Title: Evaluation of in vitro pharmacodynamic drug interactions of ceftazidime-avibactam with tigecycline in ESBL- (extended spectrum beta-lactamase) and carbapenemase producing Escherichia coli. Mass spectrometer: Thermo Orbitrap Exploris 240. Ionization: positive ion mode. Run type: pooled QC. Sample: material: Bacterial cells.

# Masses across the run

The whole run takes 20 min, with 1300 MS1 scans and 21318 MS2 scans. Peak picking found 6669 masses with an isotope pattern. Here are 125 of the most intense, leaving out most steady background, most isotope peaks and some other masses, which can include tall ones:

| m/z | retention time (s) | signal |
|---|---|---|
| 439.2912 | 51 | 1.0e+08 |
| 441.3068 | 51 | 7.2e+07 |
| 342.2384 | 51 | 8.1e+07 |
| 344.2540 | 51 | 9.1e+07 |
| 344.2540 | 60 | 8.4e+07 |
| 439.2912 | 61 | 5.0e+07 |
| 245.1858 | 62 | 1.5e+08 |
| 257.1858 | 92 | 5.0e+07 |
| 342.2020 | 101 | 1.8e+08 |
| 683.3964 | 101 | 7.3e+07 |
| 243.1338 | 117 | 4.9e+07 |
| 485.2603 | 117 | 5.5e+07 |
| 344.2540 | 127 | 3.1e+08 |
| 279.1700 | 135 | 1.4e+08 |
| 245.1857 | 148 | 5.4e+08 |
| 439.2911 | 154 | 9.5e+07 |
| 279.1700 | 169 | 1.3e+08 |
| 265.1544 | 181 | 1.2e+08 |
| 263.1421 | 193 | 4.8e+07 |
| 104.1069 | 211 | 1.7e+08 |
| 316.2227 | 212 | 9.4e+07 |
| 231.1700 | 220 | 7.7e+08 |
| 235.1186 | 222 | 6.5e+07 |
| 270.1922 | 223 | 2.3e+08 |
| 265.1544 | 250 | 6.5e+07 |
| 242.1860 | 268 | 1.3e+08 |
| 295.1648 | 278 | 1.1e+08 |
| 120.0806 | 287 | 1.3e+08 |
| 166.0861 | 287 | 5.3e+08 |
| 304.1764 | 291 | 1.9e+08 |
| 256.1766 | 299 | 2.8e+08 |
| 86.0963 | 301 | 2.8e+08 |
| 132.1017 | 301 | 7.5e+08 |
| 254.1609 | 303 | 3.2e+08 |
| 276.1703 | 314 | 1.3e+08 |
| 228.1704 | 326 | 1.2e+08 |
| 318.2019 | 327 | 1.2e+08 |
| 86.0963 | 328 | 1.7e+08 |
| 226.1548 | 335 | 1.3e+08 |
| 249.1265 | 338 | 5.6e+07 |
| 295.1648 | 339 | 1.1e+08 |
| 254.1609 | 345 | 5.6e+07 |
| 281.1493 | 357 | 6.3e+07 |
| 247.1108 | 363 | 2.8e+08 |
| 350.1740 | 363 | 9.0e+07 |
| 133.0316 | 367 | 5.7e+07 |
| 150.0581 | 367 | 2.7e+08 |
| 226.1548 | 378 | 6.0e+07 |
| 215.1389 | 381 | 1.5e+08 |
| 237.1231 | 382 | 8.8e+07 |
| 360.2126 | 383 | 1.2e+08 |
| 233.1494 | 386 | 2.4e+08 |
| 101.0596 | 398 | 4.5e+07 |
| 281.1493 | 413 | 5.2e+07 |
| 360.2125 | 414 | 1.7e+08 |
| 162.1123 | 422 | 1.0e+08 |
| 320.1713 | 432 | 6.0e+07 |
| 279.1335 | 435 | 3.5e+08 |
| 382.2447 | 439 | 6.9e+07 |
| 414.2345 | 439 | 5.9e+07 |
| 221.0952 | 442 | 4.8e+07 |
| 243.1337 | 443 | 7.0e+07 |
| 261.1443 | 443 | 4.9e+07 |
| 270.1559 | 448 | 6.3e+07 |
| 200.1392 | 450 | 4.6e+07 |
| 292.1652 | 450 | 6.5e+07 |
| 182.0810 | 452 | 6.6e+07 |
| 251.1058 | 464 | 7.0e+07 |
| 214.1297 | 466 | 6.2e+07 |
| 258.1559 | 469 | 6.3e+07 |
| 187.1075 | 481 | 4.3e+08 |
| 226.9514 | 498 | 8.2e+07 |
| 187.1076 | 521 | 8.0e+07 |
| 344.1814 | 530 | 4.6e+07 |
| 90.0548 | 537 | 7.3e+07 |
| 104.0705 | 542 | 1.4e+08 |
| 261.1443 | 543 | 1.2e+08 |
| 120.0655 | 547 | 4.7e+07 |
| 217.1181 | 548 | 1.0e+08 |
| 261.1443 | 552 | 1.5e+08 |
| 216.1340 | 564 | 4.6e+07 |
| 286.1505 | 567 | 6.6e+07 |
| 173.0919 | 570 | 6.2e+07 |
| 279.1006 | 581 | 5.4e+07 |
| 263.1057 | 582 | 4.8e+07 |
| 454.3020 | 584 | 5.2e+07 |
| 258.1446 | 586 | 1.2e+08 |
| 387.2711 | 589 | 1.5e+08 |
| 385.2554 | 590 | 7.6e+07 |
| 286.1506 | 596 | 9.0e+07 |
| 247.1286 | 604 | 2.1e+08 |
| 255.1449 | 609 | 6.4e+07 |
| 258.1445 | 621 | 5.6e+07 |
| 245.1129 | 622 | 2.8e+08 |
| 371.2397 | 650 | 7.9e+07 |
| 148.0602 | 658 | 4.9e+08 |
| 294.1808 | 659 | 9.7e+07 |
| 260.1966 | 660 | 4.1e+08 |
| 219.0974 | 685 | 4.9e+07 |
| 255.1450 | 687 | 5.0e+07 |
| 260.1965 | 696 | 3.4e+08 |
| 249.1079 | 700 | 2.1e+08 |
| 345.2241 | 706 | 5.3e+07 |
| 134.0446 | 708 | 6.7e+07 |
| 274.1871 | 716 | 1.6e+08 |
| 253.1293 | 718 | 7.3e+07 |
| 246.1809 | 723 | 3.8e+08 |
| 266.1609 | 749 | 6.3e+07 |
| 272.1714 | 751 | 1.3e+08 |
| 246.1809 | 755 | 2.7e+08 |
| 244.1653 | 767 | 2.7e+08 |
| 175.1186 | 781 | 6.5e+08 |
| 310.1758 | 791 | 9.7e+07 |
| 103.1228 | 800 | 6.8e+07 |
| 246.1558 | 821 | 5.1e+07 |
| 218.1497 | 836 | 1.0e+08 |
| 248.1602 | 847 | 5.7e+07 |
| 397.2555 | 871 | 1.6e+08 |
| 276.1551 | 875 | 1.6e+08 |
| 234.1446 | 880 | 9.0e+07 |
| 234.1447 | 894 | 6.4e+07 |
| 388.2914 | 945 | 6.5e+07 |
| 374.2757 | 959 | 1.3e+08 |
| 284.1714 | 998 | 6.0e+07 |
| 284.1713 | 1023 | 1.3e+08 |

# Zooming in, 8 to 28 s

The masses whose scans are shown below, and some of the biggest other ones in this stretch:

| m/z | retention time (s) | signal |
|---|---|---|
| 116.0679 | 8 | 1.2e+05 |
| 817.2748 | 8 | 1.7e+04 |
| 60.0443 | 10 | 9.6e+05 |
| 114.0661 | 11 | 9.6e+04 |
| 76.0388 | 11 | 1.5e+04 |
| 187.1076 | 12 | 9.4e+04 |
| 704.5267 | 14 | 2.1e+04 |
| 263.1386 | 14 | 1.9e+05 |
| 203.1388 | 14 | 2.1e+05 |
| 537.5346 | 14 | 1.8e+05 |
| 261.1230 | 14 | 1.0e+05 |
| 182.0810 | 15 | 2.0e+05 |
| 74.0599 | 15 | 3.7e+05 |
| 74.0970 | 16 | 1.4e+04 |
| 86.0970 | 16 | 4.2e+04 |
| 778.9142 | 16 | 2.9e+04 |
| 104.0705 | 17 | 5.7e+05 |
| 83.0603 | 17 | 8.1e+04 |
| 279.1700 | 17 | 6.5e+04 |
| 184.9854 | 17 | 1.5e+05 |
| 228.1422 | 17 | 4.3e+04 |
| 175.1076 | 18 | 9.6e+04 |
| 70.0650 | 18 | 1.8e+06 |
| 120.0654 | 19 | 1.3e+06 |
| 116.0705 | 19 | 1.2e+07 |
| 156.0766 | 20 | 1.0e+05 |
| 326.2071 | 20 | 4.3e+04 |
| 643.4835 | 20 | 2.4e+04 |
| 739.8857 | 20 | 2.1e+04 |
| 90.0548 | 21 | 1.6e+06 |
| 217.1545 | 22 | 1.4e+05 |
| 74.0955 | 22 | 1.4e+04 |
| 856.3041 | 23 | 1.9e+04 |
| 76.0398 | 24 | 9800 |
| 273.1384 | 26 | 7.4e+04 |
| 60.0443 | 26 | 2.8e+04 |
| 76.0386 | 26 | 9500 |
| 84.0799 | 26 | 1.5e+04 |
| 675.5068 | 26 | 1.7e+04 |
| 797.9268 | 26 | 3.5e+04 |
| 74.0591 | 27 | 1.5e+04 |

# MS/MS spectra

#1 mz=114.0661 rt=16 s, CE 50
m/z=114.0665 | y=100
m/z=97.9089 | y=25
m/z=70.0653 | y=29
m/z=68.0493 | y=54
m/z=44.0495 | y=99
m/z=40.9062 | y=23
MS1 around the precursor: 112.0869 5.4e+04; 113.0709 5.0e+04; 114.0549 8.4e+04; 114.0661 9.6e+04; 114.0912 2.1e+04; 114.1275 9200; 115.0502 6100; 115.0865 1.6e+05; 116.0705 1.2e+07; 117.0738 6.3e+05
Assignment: Likely formula C4H7N3O ([M+H]+, ion C4H8N3O+). The spectrum may be mixed.

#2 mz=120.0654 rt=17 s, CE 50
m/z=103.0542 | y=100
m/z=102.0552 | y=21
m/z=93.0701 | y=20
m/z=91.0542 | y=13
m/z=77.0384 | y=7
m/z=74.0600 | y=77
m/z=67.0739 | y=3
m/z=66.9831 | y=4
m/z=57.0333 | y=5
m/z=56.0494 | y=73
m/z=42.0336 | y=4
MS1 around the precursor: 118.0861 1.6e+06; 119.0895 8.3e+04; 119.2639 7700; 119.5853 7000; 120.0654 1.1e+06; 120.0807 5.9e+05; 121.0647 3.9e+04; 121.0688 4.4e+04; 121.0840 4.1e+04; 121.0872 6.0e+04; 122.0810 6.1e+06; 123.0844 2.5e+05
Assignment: The ion is C4H10NO3+. Class: Carboxylic acids and derivatives.
Fragment ions:
- 102.0552 C4H8NO2+ (loss of H2O)
- 74.0600 C3H8NO+ (loss of CH2O2)
- 57.0333 C3H5O+ (loss of CH5NO2)
- 56.0494 C3H6N+ (loss of CH2O2 + H2O)
- 42.0336 C2H4N+ (loss of C2H6O3)

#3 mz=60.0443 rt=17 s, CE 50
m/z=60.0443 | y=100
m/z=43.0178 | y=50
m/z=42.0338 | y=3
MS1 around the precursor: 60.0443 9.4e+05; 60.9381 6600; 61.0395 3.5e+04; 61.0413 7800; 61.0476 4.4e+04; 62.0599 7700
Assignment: The ion is C2H6NO+. Class: Carboximidic acids and derivatives.
Fragment ions:
- 60.0443 C2H6NO+ (precursor)
- 43.0178 C2H3O+ (loss of NH3)
- 42.0338 C2H4N+ (loss of H2O)

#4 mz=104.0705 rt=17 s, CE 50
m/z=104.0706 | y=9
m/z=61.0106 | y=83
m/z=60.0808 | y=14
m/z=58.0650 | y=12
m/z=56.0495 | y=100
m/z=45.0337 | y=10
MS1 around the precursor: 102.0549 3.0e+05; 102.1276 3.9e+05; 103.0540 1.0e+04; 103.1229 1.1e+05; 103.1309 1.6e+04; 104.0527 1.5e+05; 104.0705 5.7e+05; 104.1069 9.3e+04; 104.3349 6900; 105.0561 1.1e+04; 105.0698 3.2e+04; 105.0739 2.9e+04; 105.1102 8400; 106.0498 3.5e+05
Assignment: Likely formula C4H9NO2 ([M+H]+, ion C4H10NO2+).
Fragment ions:
- 104.0706 C4H10NO2+ (precursor)
- 60.0808 C3H10N+ (loss of CO2)
- 58.0650 C3H8N+ (loss of CH2O2)
- 56.0495 C3H6N+ (loss of CH4O2)
- 45.0337 C2H5O+ (loss of C2H5NO)
Structure candidates for C4H9NO2 [M+H]+, most likely first:
- 0.11 (3-aminooxetan-3-yl)methanol, NC1(CO)COC1
- 0.89 something else

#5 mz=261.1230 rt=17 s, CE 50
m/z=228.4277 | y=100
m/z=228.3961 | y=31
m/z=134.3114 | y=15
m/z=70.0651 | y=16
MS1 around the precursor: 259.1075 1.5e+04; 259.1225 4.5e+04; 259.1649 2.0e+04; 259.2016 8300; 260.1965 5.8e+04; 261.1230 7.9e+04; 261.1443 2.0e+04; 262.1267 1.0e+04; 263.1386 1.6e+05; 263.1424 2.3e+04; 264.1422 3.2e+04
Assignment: The ion is C14H17N2O3+. A better scan would help confirm this. Some main peaks are unassigned, so the spectrum may be mixed.

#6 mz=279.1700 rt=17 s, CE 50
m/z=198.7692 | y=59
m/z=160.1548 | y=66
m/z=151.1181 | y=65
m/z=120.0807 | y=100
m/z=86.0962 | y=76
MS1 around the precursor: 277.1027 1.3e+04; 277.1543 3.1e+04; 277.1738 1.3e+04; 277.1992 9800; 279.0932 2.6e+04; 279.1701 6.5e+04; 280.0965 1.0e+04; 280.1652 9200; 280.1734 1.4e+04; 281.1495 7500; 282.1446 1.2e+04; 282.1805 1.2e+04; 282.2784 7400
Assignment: Likely formula C15H22N2O3 ([M+H]+, ion C15H23N2O3+). Some main peaks are unassigned, so the spectrum may be mixed.

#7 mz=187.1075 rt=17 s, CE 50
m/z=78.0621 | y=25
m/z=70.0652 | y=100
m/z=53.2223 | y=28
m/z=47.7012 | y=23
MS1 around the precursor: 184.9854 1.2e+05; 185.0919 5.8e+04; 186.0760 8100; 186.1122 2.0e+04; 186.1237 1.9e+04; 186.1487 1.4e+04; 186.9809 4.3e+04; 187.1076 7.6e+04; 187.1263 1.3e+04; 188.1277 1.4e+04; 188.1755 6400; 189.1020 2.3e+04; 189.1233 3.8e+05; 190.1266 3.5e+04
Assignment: Likely formula C8H14N2O3 ([M+H]+, ion C8H15N2O3+).
Fragment ions:
- 70.0652 C4H8N+ (loss of C4H7NO3)
Structure candidates for C8H14N2O3 [M+H]+, most likely first:
- 0.05 Alanyl-proline, CC(N)C(=O)N1CCCC1C(=O)O
- 0.05 Methyl prolylglycinate, COC(=O)CNC(=O)C1CCCN1
- 0.90 something else

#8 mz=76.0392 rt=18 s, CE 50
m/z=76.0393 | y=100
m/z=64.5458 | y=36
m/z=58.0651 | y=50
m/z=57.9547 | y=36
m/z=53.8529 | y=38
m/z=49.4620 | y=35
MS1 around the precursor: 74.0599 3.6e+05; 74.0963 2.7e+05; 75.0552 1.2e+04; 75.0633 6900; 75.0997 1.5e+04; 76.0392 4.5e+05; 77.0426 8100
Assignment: Ion formula probably C2H6NO2+. A better scan would help confirm this. Some main peaks are unassigned, so the spectrum may be mixed.

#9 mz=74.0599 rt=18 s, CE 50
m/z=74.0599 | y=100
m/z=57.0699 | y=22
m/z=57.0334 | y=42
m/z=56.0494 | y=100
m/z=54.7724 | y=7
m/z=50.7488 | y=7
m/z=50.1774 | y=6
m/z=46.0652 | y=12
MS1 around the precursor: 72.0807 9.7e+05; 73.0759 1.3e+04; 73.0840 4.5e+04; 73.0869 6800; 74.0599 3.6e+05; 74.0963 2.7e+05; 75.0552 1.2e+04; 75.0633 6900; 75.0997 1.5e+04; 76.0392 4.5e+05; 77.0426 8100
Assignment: Likely formula C3H7NO ([M+H]+, ion C3H8NO+).
Fragment ions:
- 74.0599 C3H8NO+ (precursor)
- 57.0334 C3H5O+ (loss of NH3)
- 56.0494 C3H6N+ (loss of H2O)
- 46.0652 C2H8N+ (loss of CO)
Structure candidates for C3H7NO [M+H]+, most likely first:
- 0.32 Aminoacetone, CC(=O)CN
- 0.68 something else

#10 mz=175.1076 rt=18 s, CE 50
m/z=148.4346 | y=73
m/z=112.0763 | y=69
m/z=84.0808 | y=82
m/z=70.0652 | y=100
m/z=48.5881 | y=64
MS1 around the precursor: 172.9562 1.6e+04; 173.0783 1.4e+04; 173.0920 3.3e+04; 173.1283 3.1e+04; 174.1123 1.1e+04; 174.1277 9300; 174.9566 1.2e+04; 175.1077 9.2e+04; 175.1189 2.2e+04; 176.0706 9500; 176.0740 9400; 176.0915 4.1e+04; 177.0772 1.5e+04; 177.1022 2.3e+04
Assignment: The ion is C7H15N2O3+. Class: Carboxylic acids and derivatives.
Fragment ions:
- 112.0763 C6H10NO+ (loss of CH5NO2)
- 84.0808 C5H10N+ (loss of C2H5NO3)
- 70.0652 C4H8N+ (loss of C3H7NO3)
Structure candidates for C7H14N2O3 [M+H]+, most likely first:
- 0.14 N-epsilon-Formyl-L-lysine, NC(CCCCNC=O)C(=O)O
- 0.86 something else

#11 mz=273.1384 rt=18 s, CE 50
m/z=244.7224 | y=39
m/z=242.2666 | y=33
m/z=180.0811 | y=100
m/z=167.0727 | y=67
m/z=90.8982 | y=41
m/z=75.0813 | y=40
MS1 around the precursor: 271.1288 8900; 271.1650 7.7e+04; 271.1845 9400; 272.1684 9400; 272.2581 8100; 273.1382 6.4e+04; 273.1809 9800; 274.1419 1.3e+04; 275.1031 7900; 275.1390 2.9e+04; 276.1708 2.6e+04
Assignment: Likely formula C19H16N2 ([M+H]+, ion C19H17N2+). A better scan would help confirm this.
Fragment ions:
- 180.0811 C13H10N+ (loss of C6H7N)
- 167.0727 C12H9N+•
Structure candidates for C19H16N2 [M+H]+, most likely first:
- 0.27 9-(2-pyridin-2-ylethyl)carbazole, c1ccc(CCn2c3ccccc3c3ccccc32)nc1
- 0.16 9-(2-pyridin-4-ylethyl)carbazole, c1ccc2c(c1)c1ccccc1n2CCc1ccncc1
- 0.05 3-(carbazol-9-ylmethyl)aniline, Nc1cccc(Cn2c3ccccc3c3ccccc32)c1
- 0.52 something else

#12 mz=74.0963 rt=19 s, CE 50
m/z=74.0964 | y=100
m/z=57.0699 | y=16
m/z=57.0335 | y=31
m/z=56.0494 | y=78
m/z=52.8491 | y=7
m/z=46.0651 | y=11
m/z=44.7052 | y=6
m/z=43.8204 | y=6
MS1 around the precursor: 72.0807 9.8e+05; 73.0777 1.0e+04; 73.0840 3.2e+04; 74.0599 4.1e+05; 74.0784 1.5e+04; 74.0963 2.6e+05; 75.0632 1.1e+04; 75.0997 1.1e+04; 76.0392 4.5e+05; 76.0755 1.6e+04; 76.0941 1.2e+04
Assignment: Likely formula C4H11N ([M+H]+, ion C4H12N+). The spectrum may be mixed.

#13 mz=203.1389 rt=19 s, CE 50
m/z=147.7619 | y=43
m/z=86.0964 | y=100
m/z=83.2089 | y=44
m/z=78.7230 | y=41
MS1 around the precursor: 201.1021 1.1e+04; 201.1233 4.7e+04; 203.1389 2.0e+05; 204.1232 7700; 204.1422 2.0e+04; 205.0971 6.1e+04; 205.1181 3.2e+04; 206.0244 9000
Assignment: The ion is C9H19N2O3+. A better scan would help confirm this.

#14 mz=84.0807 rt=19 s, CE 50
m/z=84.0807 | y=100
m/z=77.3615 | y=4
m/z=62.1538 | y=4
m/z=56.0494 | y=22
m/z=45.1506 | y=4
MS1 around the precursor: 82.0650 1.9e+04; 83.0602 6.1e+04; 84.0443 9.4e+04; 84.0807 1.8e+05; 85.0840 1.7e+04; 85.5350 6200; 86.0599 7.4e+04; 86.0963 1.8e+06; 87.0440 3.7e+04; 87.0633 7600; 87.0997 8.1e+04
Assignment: Likely formula C5H9N ([M+H]+, ion C5H10N+). A better scan would help confirm this.
Fragment ions:
- 84.0807 C5H10N+ (precursor)
- 56.0494 C3H6N+ (loss of C2H4)
Structure candidates for C5H9N [M+H]+, most likely first:
- 0.13 Pentanenitrile, CCCCC#N
- 0.87 something else

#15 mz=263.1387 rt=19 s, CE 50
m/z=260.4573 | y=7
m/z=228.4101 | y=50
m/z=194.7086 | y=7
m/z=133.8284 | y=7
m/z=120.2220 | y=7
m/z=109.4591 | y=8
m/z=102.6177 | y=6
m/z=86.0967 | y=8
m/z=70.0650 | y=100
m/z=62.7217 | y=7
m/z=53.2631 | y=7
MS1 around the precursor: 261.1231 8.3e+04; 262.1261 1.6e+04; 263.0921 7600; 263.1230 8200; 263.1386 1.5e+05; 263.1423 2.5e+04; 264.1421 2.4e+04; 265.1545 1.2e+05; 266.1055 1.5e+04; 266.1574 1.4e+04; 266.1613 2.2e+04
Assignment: Ion formula probably C14H19N2O3+.
Fragment ions:
- 86.0967 C5H12N+ (loss of C9H7NO3)
- 70.0650 C4H8N+ (loss of C10H11NO3)
Structure candidates for C14H18N2O3 [M+H]+, most likely first:
- 0.25 Prolylyphenylalanine, O=C(O)C(Cc1ccccc1)NC(=O)C1CCCN1
- 0.75 something else

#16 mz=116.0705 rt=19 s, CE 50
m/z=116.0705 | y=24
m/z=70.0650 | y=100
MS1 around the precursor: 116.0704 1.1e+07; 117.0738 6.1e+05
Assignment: Likely Proline, O=C(O)C1CCCN1 (C5H9NO2, [M+H]+). Class: Carboxylic acids and derivatives. A better scan would help confirm this.
Fragment ions:
- 116.0705 C5H10NO2+ (precursor)
- 70.0650 C4H8N+ pyrrolinium (proline/pyrrolidine immonium)
Structure candidates for C5H9NO2 [M+H]+, most likely first:
- 0.84 Proline, O=C(O)C1CCCN1
- 0.16 something else

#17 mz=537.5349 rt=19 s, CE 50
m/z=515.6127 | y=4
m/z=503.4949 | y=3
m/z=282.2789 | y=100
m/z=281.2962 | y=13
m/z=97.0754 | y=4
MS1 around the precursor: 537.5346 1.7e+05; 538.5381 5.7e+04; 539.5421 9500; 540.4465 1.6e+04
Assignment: Likely formula C34H68N2O2 ([M+H]+, ion C34H69N2O2+). Class: Fatty Acyls.
Fragment ions:
- 282.2789 C18H36NO+
Structure candidates for C34H68N2O2 [M+H]+, most likely first:
- 0.47 N-[2-(hexadecanoylamino)ethyl]hexadecanamide, CCCCCCCCCCCCCCCC(=O)NCCNC(=O)CCCCCCCCCCCCCCC
- 0.08 2-hexyl-N-[2-(2-hexyldecanoylamino)ethyl]decanamide, CCCCCCCCC(CCCCCC)C(=O)NCCNC(=O)C(CCCCCC)CCCCCCCC
- 0.45 something else

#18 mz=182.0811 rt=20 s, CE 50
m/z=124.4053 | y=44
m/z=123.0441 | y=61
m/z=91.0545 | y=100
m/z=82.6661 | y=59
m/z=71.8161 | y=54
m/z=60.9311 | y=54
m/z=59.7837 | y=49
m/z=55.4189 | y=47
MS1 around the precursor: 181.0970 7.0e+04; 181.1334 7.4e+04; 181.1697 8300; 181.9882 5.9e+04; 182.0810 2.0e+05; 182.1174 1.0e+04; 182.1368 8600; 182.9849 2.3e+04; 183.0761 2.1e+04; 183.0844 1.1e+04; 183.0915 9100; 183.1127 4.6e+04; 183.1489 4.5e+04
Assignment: The ion is C9H12NO3+. Some main peaks are unassigned, so the spectrum may be mixed.

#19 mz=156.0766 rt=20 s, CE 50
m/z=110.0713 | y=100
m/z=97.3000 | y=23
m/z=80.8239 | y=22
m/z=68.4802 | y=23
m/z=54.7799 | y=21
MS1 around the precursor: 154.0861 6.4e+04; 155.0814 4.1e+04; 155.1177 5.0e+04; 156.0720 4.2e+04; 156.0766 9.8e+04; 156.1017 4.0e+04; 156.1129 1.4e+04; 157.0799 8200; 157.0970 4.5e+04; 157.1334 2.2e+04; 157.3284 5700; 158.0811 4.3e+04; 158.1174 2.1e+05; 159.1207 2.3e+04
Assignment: Likely histidine, NC(Cc1c[nH]cn1)C(=O)O (C6H9N3O2, [M+H]+). Class: Carboxylic acids and derivatives. A better scan would help confirm this.
Fragment ions:
- 110.0713 C5H8N3+ histidine immonium
Structure candidates for C6H9N3O2 [M+H]+, most likely first:
- 0.88 histidine, NC(Cc1c[nH]cn1)C(=O)O
- 0.12 something else

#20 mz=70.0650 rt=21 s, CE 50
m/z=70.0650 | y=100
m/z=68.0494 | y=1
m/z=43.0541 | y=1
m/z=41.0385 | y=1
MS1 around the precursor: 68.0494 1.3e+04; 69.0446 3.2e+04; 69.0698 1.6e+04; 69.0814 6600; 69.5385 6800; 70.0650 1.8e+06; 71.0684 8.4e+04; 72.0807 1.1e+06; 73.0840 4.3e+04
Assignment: The ion is C4H8N+.
Fragment ions:
- 70.0650 C4H8N+ (precursor)
- 43.0541 C3H7+ (loss of HCN)
- 41.0385 C3H5+ (loss of CH3N)

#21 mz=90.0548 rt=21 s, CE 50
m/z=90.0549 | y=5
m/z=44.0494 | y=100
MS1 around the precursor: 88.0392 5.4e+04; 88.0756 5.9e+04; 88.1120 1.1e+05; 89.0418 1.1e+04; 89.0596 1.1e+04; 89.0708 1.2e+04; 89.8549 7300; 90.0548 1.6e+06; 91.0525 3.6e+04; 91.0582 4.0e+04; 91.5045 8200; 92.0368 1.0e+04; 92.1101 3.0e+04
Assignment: [M+H]+ of C3H7NO2; best candidate, uncertain: Alanine, CC(N)C(=O)O. Class: Carboxylic acids and derivatives.
Fragment ions:
- 90.0549 C3H8NO2+ (precursor)
- 44.0494 C2H6N+ (loss of CH2O2)
Structure candidates for C3H7NO2 [M+H]+, most likely first:
- 0.51 Alanine, CC(N)C(=O)O
- 0.13 Sarcosine, CNCC(=O)O
- 0.36 something else

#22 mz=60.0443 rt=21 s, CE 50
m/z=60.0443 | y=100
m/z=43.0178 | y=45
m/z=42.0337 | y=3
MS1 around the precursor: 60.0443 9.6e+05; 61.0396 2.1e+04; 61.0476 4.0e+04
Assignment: The ion is C2H6NO+. Class: Carboximidic acids and derivatives.
Fragment ions:
- 60.0443 C2H6NO+ (precursor)
- 43.0178 C2H3O+ (loss of NH3)
- 42.0337 C2H4N+ (loss of H2O)

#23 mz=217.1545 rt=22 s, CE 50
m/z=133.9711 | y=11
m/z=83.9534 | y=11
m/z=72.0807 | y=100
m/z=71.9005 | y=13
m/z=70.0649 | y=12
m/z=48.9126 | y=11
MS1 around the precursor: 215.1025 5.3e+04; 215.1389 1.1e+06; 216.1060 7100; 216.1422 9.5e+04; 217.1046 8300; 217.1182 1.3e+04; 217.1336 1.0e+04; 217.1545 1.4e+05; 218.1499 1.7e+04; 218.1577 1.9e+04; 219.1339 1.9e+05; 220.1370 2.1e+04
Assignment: Tentatively Valylvaline, CC(C)C(N)C(=O)NC(C(=O)O)C(C)C or a related isomer (C10H20N2O3, [M+H]+). Class: Carboxylic acids and derivatives.
Fragment ions:
- 72.0807 C4H10N+ (loss of C6H11NO3)
- 70.0649 C4H8N+ (loss of C6H13NO3)

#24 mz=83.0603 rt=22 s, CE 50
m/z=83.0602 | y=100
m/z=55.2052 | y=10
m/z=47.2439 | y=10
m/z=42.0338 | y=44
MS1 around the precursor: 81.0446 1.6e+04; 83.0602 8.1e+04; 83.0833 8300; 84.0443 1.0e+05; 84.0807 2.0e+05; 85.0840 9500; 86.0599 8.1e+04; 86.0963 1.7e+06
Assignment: The ion is C4H7N2+. A better scan would help confirm this.
Fragment ions:
- 83.0602 C4H7N2+ (precursor)
- 42.0338 C2H4N+ (loss of C2H3N)

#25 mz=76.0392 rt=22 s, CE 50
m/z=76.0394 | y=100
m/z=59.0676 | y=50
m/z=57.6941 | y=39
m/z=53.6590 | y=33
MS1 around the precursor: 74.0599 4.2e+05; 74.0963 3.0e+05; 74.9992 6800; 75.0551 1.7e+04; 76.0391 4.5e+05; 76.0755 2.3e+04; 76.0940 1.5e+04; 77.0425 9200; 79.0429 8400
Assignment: Ion formula probably C2H6NO2+. A better scan would help confirm this. Some main peaks are unassigned, so the spectrum may be mixed.

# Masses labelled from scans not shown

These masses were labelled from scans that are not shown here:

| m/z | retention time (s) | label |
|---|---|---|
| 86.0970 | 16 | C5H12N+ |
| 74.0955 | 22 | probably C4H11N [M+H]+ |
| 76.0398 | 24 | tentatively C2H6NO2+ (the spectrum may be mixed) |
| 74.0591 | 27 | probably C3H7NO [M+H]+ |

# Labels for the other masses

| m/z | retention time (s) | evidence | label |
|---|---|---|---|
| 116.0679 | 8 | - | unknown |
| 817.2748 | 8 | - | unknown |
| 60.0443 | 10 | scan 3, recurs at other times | C2H6NO+ (perhaps background, or a peak's tail) |
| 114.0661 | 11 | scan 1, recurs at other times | probably C4H7N3O [M+H]+ (the spectrum may be mixed) (perhaps background, or a peak's tail) |
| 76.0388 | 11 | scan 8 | tentatively C2H6NO2+ (the spectrum may be mixed) |
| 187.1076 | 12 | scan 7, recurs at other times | probably C8H14N2O3 [M+H]+ (perhaps background, or a peak's tail) |
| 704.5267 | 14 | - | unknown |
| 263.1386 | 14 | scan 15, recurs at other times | tentatively C14H19N2O3+ (perhaps background, or a peak's tail) |
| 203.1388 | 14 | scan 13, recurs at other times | probably C9H19N2O3+ (perhaps background, or a peak's tail) |
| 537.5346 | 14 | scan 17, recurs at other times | probably C34H68N2O2 [M+H]+ (perhaps background, or a peak's tail) |
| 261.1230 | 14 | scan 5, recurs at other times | probably C14H17N2O3+ (the spectrum may be mixed) (perhaps background, or a peak's tail) |
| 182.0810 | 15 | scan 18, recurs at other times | probably C9H12NO3+ (the spectrum may be mixed) (perhaps background, or a peak's tail) |
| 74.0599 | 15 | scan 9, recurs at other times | probably C3H7NO [M+H]+ (perhaps background, or a peak's tail) |
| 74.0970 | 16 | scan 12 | probably C4H11N [M+H]+ (the spectrum may be mixed) |
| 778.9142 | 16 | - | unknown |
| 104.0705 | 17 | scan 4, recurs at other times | probably C4H9NO2 [M+H]+ (perhaps background, or a peak's tail) |
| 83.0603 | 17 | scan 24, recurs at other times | probably C4H7N2+ (perhaps background, or a peak's tail) |
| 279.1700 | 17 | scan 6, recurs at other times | probably C15H22N2O3 [M+H]+ (the spectrum may be mixed) (perhaps background, or a peak's tail) |
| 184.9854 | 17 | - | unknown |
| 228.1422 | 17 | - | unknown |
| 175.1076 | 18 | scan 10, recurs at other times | C7H15N2O3+ (perhaps background, or a peak's tail) |
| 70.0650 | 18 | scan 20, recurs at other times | C4H8N+ (perhaps background, or a peak's tail) |
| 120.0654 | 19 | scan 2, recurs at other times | C4H10NO3+ (perhaps background, or a peak's tail) |
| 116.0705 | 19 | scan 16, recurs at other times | likely Proline, C5H9NO2 [M+H]+ (perhaps background, or a peak's tail) |
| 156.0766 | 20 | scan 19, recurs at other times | likely histidine, C6H9N3O2 [M+H]+ (perhaps background, or a peak's tail) |
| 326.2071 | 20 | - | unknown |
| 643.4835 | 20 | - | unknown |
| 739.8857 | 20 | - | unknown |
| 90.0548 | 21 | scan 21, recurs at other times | tentatively Alanine, C3H7NO2 [M+H]+ (perhaps background, or a peak's tail) |
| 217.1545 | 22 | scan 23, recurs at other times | tentatively Valylvaline or an isomer, C10H20N2O3 [M+H]+ (perhaps background, or a peak's tail) |
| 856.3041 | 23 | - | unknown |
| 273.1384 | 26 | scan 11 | probably C19H16N2 [M+H]+ |
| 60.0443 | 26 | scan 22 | C2H6NO+ |
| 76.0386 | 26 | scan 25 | tentatively C2H6NO2+ (the spectrum may be mixed) |
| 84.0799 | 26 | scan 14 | probably C5H9N [M+H]+ |
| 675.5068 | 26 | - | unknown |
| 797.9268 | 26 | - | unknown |